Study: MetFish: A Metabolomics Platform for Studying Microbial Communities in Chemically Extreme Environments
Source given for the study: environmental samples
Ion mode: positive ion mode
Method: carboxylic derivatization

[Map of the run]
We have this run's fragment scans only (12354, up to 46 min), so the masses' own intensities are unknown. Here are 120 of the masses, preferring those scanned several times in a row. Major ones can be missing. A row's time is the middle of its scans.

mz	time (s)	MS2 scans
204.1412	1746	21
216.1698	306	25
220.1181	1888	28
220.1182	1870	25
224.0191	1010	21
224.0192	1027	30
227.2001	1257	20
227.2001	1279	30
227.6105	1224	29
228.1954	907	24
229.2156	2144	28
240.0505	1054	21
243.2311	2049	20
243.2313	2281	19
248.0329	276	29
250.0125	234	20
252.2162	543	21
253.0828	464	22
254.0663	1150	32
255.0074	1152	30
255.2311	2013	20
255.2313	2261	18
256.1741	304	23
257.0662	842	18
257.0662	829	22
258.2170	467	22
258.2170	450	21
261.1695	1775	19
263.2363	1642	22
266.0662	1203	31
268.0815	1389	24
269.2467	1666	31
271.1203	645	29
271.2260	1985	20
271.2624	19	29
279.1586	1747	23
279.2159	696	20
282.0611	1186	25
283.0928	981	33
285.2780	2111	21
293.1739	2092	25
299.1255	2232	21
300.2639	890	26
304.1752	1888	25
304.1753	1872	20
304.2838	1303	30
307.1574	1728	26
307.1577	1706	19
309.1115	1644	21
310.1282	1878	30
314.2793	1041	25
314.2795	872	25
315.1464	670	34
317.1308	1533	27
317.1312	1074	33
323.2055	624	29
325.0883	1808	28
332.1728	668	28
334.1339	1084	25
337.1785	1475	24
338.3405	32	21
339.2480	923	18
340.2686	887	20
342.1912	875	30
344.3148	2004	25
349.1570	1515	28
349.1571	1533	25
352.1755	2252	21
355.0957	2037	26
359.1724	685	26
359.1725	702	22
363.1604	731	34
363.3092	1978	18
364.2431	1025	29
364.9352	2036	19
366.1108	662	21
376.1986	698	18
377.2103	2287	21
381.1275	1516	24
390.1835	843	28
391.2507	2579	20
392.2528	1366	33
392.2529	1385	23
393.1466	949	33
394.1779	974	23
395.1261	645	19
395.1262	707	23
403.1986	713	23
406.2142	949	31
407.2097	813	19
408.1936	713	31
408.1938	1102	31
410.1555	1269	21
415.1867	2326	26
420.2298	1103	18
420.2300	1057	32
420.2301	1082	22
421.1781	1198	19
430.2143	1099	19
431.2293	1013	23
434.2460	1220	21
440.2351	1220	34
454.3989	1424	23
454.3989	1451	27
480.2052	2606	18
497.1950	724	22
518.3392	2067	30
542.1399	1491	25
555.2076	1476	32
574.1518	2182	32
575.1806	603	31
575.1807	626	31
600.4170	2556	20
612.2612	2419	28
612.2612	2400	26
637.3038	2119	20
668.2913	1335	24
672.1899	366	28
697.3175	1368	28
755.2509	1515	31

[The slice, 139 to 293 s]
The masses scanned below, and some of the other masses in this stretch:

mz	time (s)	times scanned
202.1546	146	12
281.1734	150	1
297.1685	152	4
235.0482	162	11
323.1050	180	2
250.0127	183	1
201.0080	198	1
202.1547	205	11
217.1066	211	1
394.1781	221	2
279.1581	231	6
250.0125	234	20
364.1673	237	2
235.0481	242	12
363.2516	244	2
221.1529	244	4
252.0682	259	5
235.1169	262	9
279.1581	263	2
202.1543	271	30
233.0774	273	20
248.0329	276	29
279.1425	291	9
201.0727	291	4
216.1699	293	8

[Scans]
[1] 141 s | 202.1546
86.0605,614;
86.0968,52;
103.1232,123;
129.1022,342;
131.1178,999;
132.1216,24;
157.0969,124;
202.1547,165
Mass differences fit C2H7N to 157.0969. Assigned product ions: 131.1178 C6H15N2O+, 86.0605 C4H8NO+. C9H20N3O2+; most likely C9H19N3O2 as [M+H]+. No structure assigned.
Possible structures for C9H19N3O2 [M+H]+ (probability):
N-[3-(dimethylamino)propyl]-N-(ethylcarbamoyl)formamide, CCNC(=O)N(C=O)CCCN(C)C, p=0.25
something else, p=0.75

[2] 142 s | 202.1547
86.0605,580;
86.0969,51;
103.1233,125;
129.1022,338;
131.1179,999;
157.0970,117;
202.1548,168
Mass differences fit C2H7N to 157.0970. Peaks explained: 131.1179 C6H15N2O+, 129.1022 C6H13N2O+, 103.1233 C5H15N2+, 86.0605 C4H8NO+. C9H20N3O2+; most likely C9H19N3O2 as [M+H]+. No structure assigned.
Possible structures for C9H19N3O2 [M+H]+ (probability):
N-[3-(dimethylamino)propyl]-N-(ethylcarbamoyl)formamide, CCNC(=O)N(C=O)CCCN(C)C, p=0.25
something else, p=0.75

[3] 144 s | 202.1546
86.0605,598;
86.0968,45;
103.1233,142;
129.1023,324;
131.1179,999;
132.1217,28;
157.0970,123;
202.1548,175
Mass differences fit C2H7N to 157.0970. C9H20N3O2+; most likely C9H19N3O2 as [M+H]+. No structure assigned.
Possible structures for C9H19N3O2 [M+H]+ (probability):
N-[3-(dimethylamino)propyl]-N-(ethylcarbamoyl)formamide, CCNC(=O)N(C=O)CCCN(C)C, p=0.25
something else, p=0.75

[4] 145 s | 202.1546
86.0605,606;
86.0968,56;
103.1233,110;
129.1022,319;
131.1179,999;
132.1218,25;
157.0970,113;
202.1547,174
Mass differences fit C2H7N to 157.0970. Assigned ions: 131.1179 C6H15N2O+, 129.1022 C6H13N2O+, 86.0605 C4H8NO+. C9H20N3O2+; most likely C9H19N3O2 as [M+H]+. No structure assigned.
Possible structures for C9H19N3O2 [M+H]+ (probability):
N-[3-(dimethylamino)propyl]-N-(ethylcarbamoyl)formamide, CCNC(=O)N(C=O)CCCN(C)C, p=0.25
something else, p=0.75

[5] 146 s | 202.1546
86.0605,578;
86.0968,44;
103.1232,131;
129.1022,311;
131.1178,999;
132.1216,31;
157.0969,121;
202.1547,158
Mass differences fit C2H7N to 157.0969. C9H20N3O2+; most likely C9H19N3O2 as [M+H]+. No structure assigned.
Possible structures for C9H19N3O2 [M+H]+ (probability):
N-[3-(dimethylamino)propyl]-N-(ethylcarbamoyl)formamide, CCNC(=O)N(C=O)CCCN(C)C, p=0.25
something else, p=0.75

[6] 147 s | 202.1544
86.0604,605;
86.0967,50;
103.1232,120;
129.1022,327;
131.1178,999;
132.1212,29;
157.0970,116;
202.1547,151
Mass differences fit C2H7N to 157.0970. Fragment formulas: 131.1178 C6H15N2O+, 129.1022 C6H13N2O+, 103.1232 C5H15N2+, 86.0604 C4H8NO+. C9H20N3O2+; most likely C9H19N3O2 as [M+H]+. No structure assigned.
Possible structures for C9H19N3O2 [M+H]+ (probability):
N-[3-(dimethylamino)propyl]-N-(ethylcarbamoyl)formamide, CCNC(=O)N(C=O)CCCN(C)C, p=0.25
something else, p=0.75

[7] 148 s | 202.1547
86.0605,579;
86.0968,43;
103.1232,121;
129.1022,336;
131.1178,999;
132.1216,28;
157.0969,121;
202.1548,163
Mass differences fit C2H7N to 157.0969. Peaks explained: 131.1178 C6H15N2O+, 129.1022 C6H13N2O+, 86.0605 C4H8NO+. C9H20N3O2+; most likely C9H19N3O2 as [M+H]+. No structure assigned.
Possible structures for C9H19N3O2 [M+H]+ (probability):
N-[3-(dimethylamino)propyl]-N-(ethylcarbamoyl)formamide, CCNC(=O)N(C=O)CCCN(C)C, p=0.25
something else, p=0.75

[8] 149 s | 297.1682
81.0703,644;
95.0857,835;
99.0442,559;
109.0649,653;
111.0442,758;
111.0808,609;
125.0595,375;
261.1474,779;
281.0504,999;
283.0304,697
Peaks explained: 111.0442 C6H7O2+, 95.0857 C7H11+. Best ion formula, uncertain: C16H25O5+.
Possible structures for C16H24O5 [M+H]+ (probability):
Talaperoxide A, CC(=O)OC1CCC23CC1OOC2(C)C(=O)CCC3(C)C, p=0.14
something else, p=0.86

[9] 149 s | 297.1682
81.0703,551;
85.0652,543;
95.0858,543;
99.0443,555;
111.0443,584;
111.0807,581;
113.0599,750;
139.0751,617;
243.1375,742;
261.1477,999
Mass differences fit 2 H2O to 261.1477, 3 H2O to 243.1375. Assigned product ions: 243.1375 C16H19O2+, 139.0751 C8H11O2+, 113.0599 C6H9O2+. The ion is C16H25O5+.

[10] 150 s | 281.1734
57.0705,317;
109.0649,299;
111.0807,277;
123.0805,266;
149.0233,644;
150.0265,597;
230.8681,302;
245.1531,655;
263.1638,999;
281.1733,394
Mass differences fit H2O to 263.1638, 2 H2O to 245.1531. Peaks explained: 263.1638 C16H23O3+, 149.0233 C8H5O3+, 109.0649 C7H9O+, 57.0705 C4H9+. C16H25O4+; most likely C16H24O4 as [M+H]+. No structure assigned.

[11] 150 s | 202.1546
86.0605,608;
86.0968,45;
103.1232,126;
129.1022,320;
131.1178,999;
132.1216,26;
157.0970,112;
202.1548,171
Mass differences fit C2H7N to 157.0970. Peaks explained: 157.0970 C7H13N2O2+, 131.1178 C6H15N2O+, 129.1022 C6H13N2O+, 103.1232 C5H15N2+, 86.0968 C5H12N+, 86.0605 C4H8NO+. C9H20N3O2+; most likely C9H19N3O2 as [M+H]+. No structure assigned.
Possible structures for C9H19N3O2 [M+H]+ (probability):
N-[3-(dimethylamino)propyl]-N-(ethylcarbamoyl)formamide, CCNC(=O)N(C=O)CCCN(C)C, p=0.25
something else, p=0.75

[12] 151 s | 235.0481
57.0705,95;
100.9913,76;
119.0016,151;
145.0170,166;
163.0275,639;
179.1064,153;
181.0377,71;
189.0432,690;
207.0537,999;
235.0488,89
Reads as metal adduct ion.

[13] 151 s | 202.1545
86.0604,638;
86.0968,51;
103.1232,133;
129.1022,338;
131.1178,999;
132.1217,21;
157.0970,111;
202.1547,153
Mass differences fit C2H7N to 157.0970. Fragments: 157.0970 C7H13N2O2+, 131.1178 C6H15N2O+, 129.1022 C6H13N2O+, 103.1232 C5H15N2+, 86.0968 C5H12N+, 86.0604 C4H8NO+. C9H20N3O2+; most likely C9H19N3O2 as [M+H]+. No structure assigned.
Possible structures for C9H19N3O2 [M+H]+ (probability):
N-[3-(dimethylamino)propyl]-N-(ethylcarbamoyl)formamide, CCNC(=O)N(C=O)CCCN(C)C, p=0.25
something else, p=0.75

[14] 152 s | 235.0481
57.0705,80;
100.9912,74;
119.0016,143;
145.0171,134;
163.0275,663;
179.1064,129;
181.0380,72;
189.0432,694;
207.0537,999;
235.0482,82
Reads as metal adduct ion.

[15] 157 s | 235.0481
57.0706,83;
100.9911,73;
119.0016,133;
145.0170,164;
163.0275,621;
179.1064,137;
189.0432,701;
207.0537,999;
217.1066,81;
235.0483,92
Reads as metal adduct ion.

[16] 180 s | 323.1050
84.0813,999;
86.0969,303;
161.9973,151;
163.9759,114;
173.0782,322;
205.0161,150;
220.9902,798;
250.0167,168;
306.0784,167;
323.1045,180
Best ion formula, uncertain: C15H19N2O4S+. A better scan would help confirm this.

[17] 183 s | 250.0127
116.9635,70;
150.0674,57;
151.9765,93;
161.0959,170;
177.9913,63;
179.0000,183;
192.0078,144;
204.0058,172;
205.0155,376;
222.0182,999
Mass differences fit CO to 222.0182. Formula candidates: C6H8N3O6S+, score 0.11.

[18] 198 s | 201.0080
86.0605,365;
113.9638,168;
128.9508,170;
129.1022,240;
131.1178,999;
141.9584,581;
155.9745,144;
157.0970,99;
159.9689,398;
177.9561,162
Reads as inorganic or metal-containing ion.

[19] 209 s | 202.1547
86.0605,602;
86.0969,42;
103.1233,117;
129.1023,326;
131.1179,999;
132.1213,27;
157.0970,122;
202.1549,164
Mass differences fit C2H7N to 157.0970. Assigned product ions: 131.1179 C6H15N2O+, 129.1023 C6H13N2O+, 86.0605 C4H8NO+. C9H20N3O2+; most likely C9H19N3O2 as [M+H]+. No structure assigned.
Possible structures for C9H19N3O2 [M+H]+ (probability):
N-[3-(dimethylamino)propyl]-N-(ethylcarbamoyl)formamide, CCNC(=O)N(C=O)CCCN(C)C, p=0.25
something else, p=0.75

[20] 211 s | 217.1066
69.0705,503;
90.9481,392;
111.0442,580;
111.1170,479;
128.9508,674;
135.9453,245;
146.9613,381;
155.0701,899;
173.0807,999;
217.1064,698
Assigned ions: 173.0807 C8H13O4+, 155.0701 C8H11O3+, 111.0442 C6H7O2+, 69.0705 C5H9+. Best ion formula, uncertain: C10H17O5+.
Possible structures for C10H16O5 [M+H]+ (probability):
Lactone G (AA-DEG), O=C1CCCCC(=O)OCCOCCO1, p=0.14
something else, p=0.86

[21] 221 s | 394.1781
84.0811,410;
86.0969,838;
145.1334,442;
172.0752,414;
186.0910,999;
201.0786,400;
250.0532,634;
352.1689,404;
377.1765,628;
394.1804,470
Mass differences fit C2H2O to 352.1689. By mass alone: 145.1334 C7H17N2O+, 86.0969 C5H12N+, 84.0811 C5H10N+.

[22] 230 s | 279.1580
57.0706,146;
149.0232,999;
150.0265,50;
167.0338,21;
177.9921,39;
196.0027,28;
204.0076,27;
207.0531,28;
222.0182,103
C16H23O4+; most likely C16H22O4 as [M+H]+. No structure assigned. Likely class: Benzene and substituted derivatives. A better scan would help confirm this.
Possible structures for C16H22O4 [M+H]+ (probability):
Diisobutyl phthalate, CC(C)COC(=O)c1ccccc1C(=O)OCC(C)C, p=0.15
Dibutyl phthalate, CCCCOC(=O)c1ccccc1C(=O)OCCCC, p=0.09
Octyl hydrogen phthalate, CCCCCCCCOC(=O)c1ccccc1C(=O)O, p=0.09
something else, p=0.67

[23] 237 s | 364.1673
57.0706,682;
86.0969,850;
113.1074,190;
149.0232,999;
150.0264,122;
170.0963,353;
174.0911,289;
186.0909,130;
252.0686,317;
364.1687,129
C18H26N3O3S+; most likely C18H25N3O3S as [M+H]+. No structure assigned. A better scan would help confirm this.

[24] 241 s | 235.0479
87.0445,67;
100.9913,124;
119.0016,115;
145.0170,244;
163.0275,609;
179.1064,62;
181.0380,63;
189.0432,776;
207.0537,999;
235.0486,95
Reads as metal adduct ion.

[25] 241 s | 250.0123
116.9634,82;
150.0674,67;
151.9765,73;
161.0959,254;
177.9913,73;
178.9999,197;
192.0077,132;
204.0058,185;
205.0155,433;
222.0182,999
Mass differences fit CO to 222.0182. Formula candidates: C6H8N3O6S+, score 0.24.

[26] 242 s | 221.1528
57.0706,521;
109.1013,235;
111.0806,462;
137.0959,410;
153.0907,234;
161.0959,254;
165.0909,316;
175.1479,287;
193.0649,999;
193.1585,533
Mass differences fit CO to 193.1585, CH2O2 to 175.1479, C4H8 to 165.0909, C5H8 to 153.0907. Assigned ions: 193.1585 C13H21O+, 57.0706 C4H9+. C14H21O2+; most likely C14H20O2 as [M+H]+. No structure assigned.
Possible structures for C14H20O2 [M+H]+ (probability):
2,6-Di-tert-butyl-1,4-benzoquinone, CC(C)(C)C1=CC(=O)C=C(C(C)(C)C)C1=O, p=0.15
3,5-Di-tert-butyl-o-benzoquinone, CC(C)(C)C1=CC(=O)C(=O)C(C(C)(C)C)=C1, p=0.15
CC(C)(C)C1=CC(=O)C(C(C)(C)C)=CC1=O, p=0.05
something else, p=0.65

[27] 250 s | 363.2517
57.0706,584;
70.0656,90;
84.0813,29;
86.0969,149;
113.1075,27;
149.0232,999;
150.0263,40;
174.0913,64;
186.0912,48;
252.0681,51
By mass alone: 86.0969 C5H12N+, 70.0656 C4H8N+.

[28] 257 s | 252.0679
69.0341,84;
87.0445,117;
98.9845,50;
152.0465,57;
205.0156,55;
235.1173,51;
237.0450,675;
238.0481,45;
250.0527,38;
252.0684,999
Probably not a sample metabolite as such: iron adduct ion, FeC11H18NO2+.

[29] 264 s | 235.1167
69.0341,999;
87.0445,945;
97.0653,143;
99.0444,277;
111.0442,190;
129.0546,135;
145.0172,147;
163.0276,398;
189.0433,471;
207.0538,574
Peaks explained: 87.0445 C4H7O2+, 69.0341 C4H5O+. C10H19O6+; most likely C10H18O6 as [M+H]+. No structure assigned.

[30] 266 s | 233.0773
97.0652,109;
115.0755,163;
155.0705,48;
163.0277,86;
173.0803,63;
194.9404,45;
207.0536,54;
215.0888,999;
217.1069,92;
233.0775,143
By mass alone: 115.0755 C6H11O2+, 97.0652 C6H9O+.

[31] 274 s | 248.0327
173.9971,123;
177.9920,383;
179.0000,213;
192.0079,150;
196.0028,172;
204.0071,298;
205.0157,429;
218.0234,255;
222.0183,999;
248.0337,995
Mass differences fit CH2O to 218.0234. Formula candidates: C7H10N3O5S+, score 0.75. If right, neutral C7H9N3O5S, [M+H]+.

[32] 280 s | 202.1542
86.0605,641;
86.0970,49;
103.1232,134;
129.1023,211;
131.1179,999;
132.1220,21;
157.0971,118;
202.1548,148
Mass differences fit C2H7N to 157.0971. Peaks explained: 131.1179 C6H15N2O+, 129.1023 C6H13N2O+, 103.1232 C5H15N2+, 86.0605 C4H8NO+. C9H20N3O2+; most likely C9H19N3O2 as [M+H]+. No structure assigned.
Possible structures for C9H19N3O2 [M+H]+ (probability):
N-[3-(dimethylamino)propyl]-N-(ethylcarbamoyl)formamide, CCNC(=O)N(C=O)CCCN(C)C, p=0.25
something else, p=0.75

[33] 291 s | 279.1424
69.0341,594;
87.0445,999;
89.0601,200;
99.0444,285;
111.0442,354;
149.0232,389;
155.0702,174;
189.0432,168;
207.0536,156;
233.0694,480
By mass alone: 111.0442 C6H7O2+, 99.0444 C5H7O2+, 89.0601 C4H9O2+, 87.0445 C4H7O2+, 69.0341 C4H5O+.

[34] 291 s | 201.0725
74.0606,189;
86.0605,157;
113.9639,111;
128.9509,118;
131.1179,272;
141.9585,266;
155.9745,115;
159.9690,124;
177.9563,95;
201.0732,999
Unassigned.

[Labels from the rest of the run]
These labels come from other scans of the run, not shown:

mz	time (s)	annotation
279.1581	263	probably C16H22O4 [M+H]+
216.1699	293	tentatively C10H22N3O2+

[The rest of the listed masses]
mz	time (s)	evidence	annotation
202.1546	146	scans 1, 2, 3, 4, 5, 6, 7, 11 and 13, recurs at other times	probably C9H19N3O2 [M+H]+ (perhaps background, or a peak's tail)
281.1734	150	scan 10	probably C16H24O4 [M+H]+
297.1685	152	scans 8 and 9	tentatively C16H25O5+
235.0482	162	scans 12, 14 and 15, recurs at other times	probably a metal adduct ion (perhaps background, or a peak's tail)
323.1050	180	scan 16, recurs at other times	tentatively C15H19N2O4S+ (perhaps background, or a peak's tail)
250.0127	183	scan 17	no label
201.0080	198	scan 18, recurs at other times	probably an inorganic or metal-containing ion (perhaps background, or a peak's tail)
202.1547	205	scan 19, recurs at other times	probably C9H19N3O2 [M+H]+ (perhaps background, or a peak's tail)
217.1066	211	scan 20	tentatively C10H17O5+
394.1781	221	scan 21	no label
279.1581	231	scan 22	probably C16H22O4 [M+H]+
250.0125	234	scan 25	no label
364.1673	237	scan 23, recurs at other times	probably C18H25N3O3S [M+H]+ (perhaps background, or a peak's tail)
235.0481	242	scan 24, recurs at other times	probably a metal adduct ion (perhaps background, or a peak's tail)
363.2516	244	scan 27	no label
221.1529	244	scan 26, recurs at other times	probably C14H20O2 [M+H]+ (perhaps background, or a peak's tail)
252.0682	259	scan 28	probably an iron adduct ion
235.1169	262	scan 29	probably C10H18O6 [M+H]+
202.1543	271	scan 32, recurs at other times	probably C9H19N3O2 [M+H]+ (perhaps background, or a peak's tail)
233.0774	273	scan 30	no label
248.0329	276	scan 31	no label
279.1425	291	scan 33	no label
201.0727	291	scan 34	no label